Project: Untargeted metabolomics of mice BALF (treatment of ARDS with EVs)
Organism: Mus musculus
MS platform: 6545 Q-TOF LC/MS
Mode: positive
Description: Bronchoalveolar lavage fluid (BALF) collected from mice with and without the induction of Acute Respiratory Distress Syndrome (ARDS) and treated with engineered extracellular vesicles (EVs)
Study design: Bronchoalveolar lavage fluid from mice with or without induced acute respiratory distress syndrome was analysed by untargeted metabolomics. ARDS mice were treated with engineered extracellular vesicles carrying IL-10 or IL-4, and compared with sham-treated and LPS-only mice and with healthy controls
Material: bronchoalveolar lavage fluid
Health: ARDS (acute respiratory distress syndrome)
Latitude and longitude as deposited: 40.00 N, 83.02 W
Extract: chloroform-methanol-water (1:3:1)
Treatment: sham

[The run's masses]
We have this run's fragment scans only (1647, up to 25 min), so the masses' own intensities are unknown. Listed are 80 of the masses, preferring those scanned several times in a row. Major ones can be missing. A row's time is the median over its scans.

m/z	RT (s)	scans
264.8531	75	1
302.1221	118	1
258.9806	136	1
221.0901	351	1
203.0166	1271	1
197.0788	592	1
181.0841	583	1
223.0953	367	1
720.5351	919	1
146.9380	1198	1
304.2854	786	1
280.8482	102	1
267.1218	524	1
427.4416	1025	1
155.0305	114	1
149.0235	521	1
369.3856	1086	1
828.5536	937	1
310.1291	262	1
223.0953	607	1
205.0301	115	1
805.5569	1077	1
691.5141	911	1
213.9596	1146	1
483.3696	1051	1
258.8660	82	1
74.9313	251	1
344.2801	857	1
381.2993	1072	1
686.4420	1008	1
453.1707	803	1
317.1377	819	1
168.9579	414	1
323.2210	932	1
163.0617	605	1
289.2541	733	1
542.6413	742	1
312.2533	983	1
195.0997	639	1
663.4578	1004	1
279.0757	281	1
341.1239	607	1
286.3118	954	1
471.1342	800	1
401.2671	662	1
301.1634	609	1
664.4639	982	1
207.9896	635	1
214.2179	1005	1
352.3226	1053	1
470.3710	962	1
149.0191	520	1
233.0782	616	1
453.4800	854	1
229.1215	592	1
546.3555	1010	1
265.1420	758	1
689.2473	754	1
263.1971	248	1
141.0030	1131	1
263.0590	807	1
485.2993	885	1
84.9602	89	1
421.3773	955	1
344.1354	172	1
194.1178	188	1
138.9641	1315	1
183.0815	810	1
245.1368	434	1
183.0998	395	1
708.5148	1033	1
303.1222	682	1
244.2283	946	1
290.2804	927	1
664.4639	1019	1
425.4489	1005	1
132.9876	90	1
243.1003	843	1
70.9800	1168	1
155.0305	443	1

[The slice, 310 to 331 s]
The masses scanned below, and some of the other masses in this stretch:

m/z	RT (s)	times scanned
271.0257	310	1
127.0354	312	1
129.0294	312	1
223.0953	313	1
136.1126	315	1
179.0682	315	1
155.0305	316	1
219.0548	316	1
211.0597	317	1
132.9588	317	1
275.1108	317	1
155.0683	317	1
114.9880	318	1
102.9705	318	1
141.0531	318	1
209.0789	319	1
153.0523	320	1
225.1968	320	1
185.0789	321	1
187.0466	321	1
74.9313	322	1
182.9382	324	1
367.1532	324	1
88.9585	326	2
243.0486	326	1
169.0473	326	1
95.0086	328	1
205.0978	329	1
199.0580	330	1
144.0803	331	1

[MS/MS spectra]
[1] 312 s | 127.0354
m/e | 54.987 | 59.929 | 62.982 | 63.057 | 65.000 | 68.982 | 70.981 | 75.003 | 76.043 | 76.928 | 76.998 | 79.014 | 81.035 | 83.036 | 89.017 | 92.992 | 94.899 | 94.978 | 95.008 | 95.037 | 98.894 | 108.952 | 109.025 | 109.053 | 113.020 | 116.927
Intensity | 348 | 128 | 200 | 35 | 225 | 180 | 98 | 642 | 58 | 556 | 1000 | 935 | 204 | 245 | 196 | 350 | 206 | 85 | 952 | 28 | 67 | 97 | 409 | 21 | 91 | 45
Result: Reads as magnesium adduct ion (MgC3H7N2O2+).

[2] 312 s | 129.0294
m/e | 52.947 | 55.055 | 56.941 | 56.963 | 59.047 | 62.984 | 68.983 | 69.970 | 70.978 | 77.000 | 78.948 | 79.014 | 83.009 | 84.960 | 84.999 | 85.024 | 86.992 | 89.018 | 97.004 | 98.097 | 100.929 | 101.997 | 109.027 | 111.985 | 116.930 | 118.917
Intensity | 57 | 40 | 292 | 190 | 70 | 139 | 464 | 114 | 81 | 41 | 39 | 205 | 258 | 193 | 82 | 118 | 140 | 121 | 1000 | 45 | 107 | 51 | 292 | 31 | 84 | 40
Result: Reads as inorganic or metal-containing ion. This scan alone may not settle the call.

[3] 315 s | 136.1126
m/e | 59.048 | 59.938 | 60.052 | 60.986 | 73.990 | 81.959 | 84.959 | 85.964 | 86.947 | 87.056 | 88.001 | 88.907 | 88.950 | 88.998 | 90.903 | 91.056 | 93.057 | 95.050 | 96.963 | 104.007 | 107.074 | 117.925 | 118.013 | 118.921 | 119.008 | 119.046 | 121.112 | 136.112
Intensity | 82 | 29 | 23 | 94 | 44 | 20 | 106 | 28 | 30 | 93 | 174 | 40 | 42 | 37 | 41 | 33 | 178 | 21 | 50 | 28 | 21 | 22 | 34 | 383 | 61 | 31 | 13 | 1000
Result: Ion formula probably C9H14N+.

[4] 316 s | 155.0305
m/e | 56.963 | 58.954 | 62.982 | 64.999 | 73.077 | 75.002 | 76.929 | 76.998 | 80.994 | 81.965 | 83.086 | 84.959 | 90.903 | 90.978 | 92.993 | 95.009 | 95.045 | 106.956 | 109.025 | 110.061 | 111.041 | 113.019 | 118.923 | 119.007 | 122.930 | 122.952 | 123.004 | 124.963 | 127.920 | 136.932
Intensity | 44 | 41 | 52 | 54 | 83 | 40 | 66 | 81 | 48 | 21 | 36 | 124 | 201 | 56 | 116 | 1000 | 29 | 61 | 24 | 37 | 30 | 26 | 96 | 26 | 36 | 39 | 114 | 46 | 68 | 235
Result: Reads as inorganic or metal-containing ion. This scan alone may not settle the call.

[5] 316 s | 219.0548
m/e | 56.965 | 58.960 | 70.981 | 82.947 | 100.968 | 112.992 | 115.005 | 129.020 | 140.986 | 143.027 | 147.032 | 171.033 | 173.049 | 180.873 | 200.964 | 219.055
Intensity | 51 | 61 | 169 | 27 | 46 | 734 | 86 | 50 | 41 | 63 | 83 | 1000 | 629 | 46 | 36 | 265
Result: Reads as calcium adduct ion (CaC7H15O5+).

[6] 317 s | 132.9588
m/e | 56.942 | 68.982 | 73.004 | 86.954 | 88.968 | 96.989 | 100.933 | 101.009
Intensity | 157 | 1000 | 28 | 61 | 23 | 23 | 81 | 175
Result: Reads as inorganic or metal-containing ion.

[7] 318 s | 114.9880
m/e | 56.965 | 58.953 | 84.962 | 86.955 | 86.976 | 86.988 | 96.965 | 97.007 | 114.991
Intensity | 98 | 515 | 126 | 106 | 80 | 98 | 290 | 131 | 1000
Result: Reads as inorganic or metal-containing ion.

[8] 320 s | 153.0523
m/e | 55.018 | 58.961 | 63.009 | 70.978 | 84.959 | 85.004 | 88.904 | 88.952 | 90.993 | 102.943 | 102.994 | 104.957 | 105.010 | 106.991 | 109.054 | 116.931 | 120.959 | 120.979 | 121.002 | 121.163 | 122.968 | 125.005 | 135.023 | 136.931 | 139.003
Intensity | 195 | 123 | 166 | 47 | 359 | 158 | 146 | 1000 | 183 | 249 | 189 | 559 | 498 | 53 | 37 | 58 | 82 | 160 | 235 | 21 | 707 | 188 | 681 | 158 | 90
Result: Ion formula probably C6H10NaO3+. This scan alone may not settle the call. Some main peaks are unassigned, so the spectrum may be mixed.

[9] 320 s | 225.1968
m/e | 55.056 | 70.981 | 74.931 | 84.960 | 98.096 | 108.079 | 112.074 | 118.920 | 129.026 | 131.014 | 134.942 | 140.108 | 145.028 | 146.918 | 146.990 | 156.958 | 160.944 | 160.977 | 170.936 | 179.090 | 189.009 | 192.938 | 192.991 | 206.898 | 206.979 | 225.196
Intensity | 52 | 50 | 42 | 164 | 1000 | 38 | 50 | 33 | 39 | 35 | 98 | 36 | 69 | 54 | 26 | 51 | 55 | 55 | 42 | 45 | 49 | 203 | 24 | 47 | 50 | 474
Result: Ion formula probably C13H25N2O+.
Annotated peaks: m/z 98.096 C6H12N+; m/z 225.196 C13H25N2O+ (precursor)

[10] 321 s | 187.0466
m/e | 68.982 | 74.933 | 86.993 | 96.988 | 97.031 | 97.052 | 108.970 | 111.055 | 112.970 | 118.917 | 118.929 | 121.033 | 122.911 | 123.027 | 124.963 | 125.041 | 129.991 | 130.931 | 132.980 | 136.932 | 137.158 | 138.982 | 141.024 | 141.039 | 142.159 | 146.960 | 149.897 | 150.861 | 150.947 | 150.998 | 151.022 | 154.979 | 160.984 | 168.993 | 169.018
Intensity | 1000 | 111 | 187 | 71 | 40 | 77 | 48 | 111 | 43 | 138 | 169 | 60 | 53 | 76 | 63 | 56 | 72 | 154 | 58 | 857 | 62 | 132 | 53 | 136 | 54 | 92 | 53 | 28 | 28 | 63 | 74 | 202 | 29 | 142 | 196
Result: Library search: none. Formula: undetermined.

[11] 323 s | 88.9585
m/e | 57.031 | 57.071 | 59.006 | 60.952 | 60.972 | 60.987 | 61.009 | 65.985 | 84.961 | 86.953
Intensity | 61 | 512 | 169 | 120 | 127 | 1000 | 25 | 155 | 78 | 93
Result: Reads as inorganic or metal-containing ion.

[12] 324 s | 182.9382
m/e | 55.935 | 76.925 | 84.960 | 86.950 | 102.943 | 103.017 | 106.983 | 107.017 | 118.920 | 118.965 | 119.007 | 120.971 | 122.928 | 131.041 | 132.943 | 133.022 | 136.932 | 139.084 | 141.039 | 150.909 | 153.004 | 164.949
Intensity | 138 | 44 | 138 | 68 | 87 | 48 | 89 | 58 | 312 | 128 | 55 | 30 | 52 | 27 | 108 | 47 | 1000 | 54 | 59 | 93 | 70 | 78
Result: Ion formula probably C5H2ClNaO2P+. This scan alone may not settle the call.

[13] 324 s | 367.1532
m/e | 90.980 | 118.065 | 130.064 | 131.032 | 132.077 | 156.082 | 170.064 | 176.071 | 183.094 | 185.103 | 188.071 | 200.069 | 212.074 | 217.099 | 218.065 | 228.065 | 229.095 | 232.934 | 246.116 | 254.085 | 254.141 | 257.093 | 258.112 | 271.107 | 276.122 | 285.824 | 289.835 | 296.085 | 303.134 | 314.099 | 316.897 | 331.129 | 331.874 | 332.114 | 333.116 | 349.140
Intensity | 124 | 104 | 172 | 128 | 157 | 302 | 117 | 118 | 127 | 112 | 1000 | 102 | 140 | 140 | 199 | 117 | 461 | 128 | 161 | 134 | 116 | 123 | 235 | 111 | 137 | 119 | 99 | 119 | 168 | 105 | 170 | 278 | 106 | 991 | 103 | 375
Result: [M+H]+ of C17H22N2O7; probably 1-beta-D-Glucopyranosyl-L-tryptophan, NC(Cc1cn(C2OC(CO)C(O)C(O)C2O)c2ccccc12)C(=O)O or a near isomer. This scan alone may not settle the call.
Annotated peaks: m/z 118.065 C8H8N+; m/z 156.082 C11H10N+; m/z 176.071 C10H10NO2+; m/z 188.071 C11H10NO2+; m/z 200.069 C9H12O5+•; m/z 229.095 C10H15NO5+•; m/z 254.141 C16H18N2O+•; m/z 257.093 C14H13N2O3+; m/z 258.112 C15H16NO3+; m/z 271.107 C12H17NO6+•; m/z 276.122 C15H18NO4+ loss of C2H5NO3; m/z 303.134 C16H19N2O4+ loss of CH2O2 + H2O; m/z 331.129 C17H19N2O5+ loss of 2 H2O; m/z 332.114 C17H18NO6+ loss of H2O + NH3; m/z 349.140 C17H21N2O6+ loss of H2O
Possible structures for C17H22N2O7 [M+H]+ (probability): 1-beta-D-Glucopyranosyl-L-tryptophan, NC(Cc1cn(C2OC(CO)C(O)C(O)C2O)c2ccccc12)C(=O)O, p=0.29; Tryptophan 2-C-mannoside, NC(Cc1c(C2OC(CO)C(O)C(O)C2O)[nH]c2ccccc12)C(=O)O, p=0.14; NC(Cc1c[nH]c2ccccc12)C(=O)OCC1OC(O)C(O)C(O)C1O, p=0.03; other, p=0.54

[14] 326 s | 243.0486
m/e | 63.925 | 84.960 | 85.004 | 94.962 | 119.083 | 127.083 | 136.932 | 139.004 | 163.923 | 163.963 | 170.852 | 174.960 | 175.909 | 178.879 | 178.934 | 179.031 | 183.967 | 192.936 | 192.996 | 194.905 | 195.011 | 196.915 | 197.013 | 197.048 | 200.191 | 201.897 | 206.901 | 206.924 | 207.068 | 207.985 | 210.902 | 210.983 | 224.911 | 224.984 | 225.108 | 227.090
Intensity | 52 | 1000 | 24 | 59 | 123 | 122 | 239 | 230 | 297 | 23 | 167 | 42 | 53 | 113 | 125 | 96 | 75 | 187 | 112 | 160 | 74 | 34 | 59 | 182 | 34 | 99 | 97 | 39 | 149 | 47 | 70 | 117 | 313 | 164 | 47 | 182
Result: Reads as inorganic or metal-containing ion.

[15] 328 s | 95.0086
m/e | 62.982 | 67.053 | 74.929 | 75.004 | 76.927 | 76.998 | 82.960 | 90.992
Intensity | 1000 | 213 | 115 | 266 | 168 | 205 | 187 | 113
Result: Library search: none. Formula: undetermined. Mass differences fit H2O to 76.998, CH4O to 62.982.

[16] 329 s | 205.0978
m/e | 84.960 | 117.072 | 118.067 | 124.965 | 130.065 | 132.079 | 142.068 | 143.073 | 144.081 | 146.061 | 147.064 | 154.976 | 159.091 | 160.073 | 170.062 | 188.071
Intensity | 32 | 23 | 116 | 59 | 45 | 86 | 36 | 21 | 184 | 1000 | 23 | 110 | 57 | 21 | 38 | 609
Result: Putatively Tryptophan (C11H12N2O2, [M+H]+): NC(Cc1c[nH]c2ccccc12)C(=O)O. Class: Indoles and derivatives.
Annotated peaks: m/z 130.065 C9H8N+ indolylmethyl (quinolinium); m/z 144.081 C10H10N+ loss of CH3NO2; m/z 146.061 C9H8NO+ loss of C2H5NO; m/z 159.091 C10H11N2+ tryptophan immonium; m/z 188.071 C11H10NO2+ loss of NH3

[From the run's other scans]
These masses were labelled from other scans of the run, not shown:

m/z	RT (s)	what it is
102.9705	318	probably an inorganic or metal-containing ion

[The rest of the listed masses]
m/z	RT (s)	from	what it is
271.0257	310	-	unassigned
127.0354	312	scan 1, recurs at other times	probably a magnesium adduct ion (perhaps background, or a peak's tail)
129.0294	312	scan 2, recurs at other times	probably an inorganic or metal-containing ion (perhaps background, or a peak's tail)
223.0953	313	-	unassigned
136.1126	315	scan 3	tentatively C9H14N+
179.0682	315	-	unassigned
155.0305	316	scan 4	probably an inorganic or metal-containing ion
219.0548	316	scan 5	probably a calcium adduct ion
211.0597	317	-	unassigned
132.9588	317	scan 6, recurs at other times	probably an inorganic or metal-containing ion (perhaps background, or a peak's tail)
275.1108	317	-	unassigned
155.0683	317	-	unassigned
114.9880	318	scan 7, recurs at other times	probably an inorganic or metal-containing ion (perhaps background, or a peak's tail)
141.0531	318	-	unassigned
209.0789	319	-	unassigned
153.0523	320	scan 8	tentatively C6H10NaO3+ (the spectrum may be mixed)
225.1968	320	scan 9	tentatively C13H25N2O+
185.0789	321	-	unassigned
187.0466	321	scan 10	unassigned
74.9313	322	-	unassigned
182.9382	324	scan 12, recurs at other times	tentatively C5H2ClNaO2P+ (perhaps background, or a peak's tail)
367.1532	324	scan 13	likely 1-beta-D-Glucopyranosyl-L-tryptophan or an isomer, C17H22N2O7 [M+H]+
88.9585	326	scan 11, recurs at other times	probably an inorganic or metal-containing ion (perhaps background, or a peak's tail)
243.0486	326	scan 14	probably an inorganic or metal-containing ion
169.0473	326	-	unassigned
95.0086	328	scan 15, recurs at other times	unassigned (perhaps background, or a peak's tail)
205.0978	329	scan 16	putatively Tryptophan, C11H12N2O2 [M+H]+
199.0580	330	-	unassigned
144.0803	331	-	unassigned